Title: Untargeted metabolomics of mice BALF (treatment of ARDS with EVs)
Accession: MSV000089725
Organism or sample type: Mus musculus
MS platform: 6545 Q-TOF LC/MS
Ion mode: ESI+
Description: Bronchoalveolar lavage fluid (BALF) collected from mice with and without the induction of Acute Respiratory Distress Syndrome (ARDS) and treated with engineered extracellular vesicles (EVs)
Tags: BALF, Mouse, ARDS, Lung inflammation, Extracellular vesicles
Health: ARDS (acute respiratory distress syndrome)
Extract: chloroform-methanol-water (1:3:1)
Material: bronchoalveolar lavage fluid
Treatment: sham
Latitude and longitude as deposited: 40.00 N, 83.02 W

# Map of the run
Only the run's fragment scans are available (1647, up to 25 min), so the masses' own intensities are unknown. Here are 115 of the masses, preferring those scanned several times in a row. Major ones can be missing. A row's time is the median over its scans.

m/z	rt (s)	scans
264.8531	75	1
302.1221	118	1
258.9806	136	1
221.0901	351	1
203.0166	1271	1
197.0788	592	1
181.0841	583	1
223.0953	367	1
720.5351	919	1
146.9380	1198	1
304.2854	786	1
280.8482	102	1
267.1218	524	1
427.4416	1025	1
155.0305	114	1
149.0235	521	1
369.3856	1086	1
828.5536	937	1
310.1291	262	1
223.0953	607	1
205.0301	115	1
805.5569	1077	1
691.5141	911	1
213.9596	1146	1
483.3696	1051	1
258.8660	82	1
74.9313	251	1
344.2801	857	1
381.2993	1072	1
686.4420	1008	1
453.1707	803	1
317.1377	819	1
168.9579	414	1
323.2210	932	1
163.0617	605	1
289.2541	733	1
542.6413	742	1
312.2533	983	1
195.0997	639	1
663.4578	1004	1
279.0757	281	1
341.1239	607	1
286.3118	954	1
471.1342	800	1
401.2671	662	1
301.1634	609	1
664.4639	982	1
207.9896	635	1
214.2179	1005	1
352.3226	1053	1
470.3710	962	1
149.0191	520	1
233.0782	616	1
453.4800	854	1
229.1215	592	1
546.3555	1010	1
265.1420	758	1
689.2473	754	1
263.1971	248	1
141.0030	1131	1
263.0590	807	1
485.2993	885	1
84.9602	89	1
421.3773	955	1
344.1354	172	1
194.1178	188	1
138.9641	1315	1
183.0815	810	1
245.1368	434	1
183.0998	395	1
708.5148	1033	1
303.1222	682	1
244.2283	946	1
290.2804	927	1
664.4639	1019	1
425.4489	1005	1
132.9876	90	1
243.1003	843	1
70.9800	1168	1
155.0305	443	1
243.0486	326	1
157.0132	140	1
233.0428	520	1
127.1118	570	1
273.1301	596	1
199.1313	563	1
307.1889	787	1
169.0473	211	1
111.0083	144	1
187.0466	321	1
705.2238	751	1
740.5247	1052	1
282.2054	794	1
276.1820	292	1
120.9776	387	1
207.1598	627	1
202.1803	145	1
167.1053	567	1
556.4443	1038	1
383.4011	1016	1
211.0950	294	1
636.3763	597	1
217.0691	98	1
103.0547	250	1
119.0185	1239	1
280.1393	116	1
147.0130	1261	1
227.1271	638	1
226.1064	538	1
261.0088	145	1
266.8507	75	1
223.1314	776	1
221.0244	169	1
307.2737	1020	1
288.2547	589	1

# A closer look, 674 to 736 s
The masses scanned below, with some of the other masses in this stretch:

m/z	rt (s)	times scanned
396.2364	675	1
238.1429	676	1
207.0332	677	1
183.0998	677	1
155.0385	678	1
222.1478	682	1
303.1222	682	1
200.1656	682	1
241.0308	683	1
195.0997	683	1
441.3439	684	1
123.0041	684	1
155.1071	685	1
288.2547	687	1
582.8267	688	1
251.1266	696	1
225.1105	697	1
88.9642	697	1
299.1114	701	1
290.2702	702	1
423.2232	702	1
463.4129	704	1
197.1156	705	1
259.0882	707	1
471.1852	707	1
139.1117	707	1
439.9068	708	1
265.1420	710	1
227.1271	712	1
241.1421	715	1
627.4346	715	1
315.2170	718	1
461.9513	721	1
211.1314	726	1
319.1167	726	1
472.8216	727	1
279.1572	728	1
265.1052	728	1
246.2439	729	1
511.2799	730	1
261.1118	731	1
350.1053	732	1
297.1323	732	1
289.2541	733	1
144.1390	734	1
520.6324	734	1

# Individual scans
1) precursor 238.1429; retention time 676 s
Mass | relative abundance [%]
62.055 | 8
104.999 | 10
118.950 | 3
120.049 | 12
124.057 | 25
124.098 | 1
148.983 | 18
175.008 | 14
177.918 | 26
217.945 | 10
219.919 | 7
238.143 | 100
Tentative composition C11H21NNaO3+. Another ion of the same compound would help confirm this. Much of the strong signal is not assigned to this ion.

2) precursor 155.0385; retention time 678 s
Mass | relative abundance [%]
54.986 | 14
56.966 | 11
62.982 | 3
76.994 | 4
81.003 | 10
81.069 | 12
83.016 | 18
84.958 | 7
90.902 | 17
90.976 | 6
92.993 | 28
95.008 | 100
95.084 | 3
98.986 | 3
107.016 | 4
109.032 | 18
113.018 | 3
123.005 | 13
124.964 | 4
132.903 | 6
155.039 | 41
Precursor loses CH2O2 to 109.032.

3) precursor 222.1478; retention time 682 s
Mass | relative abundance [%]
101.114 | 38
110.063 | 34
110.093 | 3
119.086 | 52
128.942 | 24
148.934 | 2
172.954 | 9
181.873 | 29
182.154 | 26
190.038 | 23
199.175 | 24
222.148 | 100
Tentative composition C11H21NNaO2+. Another ion of the same compound would help confirm this.

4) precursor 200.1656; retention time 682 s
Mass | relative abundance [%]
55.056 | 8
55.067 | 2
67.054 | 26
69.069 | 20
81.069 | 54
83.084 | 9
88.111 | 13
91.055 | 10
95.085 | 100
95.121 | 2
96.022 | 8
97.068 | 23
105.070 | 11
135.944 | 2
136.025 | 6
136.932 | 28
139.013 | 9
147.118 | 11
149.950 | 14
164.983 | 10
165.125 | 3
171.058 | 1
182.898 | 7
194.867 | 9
The ion is C11H22NO2+.
Fragment ions:
  m/z 105.070 C8H9+
  m/z 95.085 C7H11+
  m/z 91.055 C7H7+
  m/z 81.069 C6H9+
  m/z 69.069 C5H9+
  m/z 67.054 C5H7+

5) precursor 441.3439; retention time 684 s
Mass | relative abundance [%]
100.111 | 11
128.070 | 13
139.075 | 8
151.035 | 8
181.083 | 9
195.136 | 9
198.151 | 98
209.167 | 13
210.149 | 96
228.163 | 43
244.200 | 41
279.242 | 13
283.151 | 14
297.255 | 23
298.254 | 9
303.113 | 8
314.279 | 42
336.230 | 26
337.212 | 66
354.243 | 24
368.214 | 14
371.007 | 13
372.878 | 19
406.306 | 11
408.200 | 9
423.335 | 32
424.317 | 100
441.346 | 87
Precursor loses NH3 to 424.317, H2O + NH3 to 406.306.

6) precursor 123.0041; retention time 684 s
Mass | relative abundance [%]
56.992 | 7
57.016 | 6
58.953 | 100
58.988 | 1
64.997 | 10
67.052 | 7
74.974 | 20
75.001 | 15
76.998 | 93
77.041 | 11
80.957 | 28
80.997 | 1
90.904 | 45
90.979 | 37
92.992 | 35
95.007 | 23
Precursor loses C3H6 to 80.957, CH2O2 to 76.998, CH4S to 75.001.

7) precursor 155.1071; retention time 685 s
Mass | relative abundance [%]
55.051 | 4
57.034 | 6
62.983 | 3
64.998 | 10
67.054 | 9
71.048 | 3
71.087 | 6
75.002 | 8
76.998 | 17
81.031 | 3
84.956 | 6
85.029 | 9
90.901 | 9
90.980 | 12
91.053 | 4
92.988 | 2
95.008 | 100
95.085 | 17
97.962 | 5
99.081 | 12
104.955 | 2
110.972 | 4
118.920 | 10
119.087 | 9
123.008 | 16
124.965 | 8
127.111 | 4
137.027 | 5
Tentative composition C9H15O2+. Much of the strong signal is not assigned to this ion.

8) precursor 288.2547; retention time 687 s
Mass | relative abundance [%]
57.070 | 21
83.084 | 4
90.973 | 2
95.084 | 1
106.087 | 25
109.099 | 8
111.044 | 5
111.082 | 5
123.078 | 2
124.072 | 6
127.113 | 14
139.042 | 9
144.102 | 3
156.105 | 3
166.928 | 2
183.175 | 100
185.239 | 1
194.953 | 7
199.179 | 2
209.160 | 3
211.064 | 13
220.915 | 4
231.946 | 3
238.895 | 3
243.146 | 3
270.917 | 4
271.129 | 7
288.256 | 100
Formula candidates: C16H34NO3+ 0.23.

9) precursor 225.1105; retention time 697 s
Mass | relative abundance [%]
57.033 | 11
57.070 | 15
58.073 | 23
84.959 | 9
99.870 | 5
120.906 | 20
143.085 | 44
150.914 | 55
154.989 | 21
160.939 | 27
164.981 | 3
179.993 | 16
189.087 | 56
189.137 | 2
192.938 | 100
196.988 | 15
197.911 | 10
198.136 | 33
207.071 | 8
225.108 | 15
Not annotated.

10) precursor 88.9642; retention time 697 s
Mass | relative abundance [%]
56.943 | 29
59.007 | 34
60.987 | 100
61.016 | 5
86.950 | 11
Likely inorganic or metal-containing ion.

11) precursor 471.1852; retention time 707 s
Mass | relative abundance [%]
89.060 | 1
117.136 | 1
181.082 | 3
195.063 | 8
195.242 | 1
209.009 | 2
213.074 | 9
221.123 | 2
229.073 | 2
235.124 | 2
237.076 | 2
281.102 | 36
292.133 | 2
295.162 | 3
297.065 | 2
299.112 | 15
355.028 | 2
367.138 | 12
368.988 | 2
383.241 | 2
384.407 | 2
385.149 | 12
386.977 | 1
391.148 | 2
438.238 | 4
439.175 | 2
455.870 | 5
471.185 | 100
[M+Na]+ of C20H32O11, probably CC(O)CC(=O)OC(C)CC(=O)OC(C)CC(=O)OC(C)CC(=O)OC(C)CC(=O)O.
Chance of each structure for C20H32O11 [M+Na]+:
  CC(O)CC(=O)OC(C)CC(=O)OC(C)CC(=O)OC(C)CC(=O)OC(C)CC(=O)O (0.75)
  something else (0.25)
Fragment ions:
  m/z 471.185 precursor
  m/z 281.102 C14H17O6+
  m/z 237.076 C12H13O5+
  m/z 213.074 C8H14NaO5+
  m/z 209.009 C9H5O6+
  m/z 195.063 C8H12NaO4+

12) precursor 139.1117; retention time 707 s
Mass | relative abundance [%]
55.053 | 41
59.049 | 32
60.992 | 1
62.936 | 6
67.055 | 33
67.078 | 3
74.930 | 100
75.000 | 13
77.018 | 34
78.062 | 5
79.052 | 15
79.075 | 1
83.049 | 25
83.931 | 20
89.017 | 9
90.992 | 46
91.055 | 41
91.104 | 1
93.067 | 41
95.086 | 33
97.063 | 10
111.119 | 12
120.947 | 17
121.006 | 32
Tentative composition C9H15O+. Much of the strong signal is not assigned to this ion.

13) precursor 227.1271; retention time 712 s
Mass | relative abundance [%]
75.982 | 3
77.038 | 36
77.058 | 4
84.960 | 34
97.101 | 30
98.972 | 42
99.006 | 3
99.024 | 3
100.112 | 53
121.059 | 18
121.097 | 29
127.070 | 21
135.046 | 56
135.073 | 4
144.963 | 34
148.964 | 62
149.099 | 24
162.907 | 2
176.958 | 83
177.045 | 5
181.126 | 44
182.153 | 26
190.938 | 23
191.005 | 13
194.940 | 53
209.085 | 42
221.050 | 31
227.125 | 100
Unassigned.

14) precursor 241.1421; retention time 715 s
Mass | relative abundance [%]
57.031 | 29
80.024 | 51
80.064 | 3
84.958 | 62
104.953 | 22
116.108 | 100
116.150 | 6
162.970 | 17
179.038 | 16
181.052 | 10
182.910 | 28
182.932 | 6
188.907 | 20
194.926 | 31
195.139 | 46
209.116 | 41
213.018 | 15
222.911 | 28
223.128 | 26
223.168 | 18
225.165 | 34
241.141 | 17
Precursor loses CH4O to 209.116.

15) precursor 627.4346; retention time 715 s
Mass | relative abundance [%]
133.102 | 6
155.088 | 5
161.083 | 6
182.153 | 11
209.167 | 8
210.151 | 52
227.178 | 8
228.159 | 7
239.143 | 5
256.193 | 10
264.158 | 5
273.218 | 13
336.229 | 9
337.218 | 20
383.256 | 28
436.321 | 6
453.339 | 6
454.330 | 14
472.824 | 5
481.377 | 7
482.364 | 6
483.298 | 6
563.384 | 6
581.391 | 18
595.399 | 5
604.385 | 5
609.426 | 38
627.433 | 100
Precursor loses C2H6O to 581.391, C6H10O4 to 481.377.

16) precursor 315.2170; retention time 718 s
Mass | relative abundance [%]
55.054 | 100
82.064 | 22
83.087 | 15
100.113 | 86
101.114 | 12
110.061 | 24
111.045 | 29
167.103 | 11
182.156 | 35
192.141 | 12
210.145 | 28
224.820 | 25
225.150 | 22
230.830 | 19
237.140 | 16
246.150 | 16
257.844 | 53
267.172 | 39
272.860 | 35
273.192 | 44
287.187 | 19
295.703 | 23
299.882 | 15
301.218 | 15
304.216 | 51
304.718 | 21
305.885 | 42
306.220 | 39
Unassigned.

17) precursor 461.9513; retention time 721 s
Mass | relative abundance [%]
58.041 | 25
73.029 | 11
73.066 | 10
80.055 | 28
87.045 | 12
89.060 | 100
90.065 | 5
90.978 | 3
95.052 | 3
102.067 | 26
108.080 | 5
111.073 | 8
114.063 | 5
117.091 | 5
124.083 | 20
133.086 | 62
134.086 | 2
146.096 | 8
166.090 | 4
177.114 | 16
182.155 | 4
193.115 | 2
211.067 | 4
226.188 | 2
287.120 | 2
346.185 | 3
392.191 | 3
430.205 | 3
No confident match or formula.

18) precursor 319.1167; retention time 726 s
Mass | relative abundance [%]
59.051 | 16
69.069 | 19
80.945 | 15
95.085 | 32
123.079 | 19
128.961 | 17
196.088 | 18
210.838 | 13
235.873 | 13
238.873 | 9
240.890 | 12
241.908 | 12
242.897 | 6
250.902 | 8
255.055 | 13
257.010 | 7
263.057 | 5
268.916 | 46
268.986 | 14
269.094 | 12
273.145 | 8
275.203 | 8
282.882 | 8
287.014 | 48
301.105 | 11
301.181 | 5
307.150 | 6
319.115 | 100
Tentative composition C15H20NaO6+.

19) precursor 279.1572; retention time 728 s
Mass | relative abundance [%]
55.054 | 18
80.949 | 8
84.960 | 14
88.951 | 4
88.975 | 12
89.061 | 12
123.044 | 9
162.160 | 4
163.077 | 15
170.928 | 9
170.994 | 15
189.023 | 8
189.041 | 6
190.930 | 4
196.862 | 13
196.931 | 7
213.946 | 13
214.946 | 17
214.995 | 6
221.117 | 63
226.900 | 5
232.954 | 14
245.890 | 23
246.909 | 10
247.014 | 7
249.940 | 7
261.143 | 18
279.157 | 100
Unassigned.

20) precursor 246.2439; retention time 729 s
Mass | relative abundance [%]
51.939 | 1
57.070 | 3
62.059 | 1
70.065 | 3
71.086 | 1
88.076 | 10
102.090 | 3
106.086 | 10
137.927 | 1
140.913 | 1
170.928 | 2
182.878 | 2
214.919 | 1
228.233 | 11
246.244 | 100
The ion is C14H32NO2+.
Fragment ions:
  m/z 246.244 precursor
  m/z 228.233 C14H30NO+ (H2O lost)
  m/z 71.086 C5H11+
  m/z 57.070 C4H9+

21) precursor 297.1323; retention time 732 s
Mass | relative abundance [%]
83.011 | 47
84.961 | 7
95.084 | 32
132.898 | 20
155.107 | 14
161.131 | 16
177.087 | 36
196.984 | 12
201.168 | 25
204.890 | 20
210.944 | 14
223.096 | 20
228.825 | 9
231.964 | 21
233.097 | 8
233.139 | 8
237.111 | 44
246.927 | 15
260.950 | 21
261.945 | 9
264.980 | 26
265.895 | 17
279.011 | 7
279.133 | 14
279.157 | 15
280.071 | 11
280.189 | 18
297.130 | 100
Tentative composition C13H22NaO6+.

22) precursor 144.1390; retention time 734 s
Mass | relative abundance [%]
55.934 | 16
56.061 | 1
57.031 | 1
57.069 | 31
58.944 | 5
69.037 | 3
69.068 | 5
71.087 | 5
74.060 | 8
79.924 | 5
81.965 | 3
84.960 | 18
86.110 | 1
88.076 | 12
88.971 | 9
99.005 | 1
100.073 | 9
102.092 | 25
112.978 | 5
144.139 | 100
Ion C8H18NO+, likely [M+H]+ of C8H17NO; structure open.

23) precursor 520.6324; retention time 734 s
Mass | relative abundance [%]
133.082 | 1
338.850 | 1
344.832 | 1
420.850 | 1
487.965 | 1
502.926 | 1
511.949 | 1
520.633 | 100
Likely inorganic or metal-containing ion.

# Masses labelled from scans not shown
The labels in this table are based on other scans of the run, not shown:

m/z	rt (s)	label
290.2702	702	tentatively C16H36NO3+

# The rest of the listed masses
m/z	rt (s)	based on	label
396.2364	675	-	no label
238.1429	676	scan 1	tentatively C11H21NNaO3+ (the spectrum may be mixed)
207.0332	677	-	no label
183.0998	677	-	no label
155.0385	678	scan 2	no label
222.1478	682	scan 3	tentatively C11H21NNaO2+
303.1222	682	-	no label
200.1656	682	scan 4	C11H22NO2+
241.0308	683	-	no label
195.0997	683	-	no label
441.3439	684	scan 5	no label
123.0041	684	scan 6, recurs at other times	no label (perhaps background, or a peak's tail)
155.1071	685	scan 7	tentatively C9H15O2+ (the spectrum may be mixed)
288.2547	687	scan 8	no label
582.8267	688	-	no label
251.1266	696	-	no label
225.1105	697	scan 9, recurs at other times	no label (perhaps background, or a peak's tail)
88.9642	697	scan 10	probably an inorganic or metal-containing ion
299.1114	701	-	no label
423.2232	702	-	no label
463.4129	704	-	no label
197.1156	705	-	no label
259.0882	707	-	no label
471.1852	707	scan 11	likely CC(O)CC(=O)OC(C)CC(=O)OC(C)CC(=O)OC(C)CC(=O)OC(C)CC(=O)O, C20H32O11 [M+Na]+
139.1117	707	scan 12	tentatively C9H15O+ (the spectrum may be mixed)
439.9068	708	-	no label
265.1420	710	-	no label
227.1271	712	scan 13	no label
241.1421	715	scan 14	no label
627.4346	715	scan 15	no label
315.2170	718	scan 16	no label
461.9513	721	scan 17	no label
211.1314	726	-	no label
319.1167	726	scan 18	tentatively C15H20NaO6+
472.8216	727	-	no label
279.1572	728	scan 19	no label
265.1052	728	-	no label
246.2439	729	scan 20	C14H32NO2+
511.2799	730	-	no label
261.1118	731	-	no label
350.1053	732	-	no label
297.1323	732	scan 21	tentatively C13H22NaO6+
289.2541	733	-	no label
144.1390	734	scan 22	probably C8H17NO [M+H]+
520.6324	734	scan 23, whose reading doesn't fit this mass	no label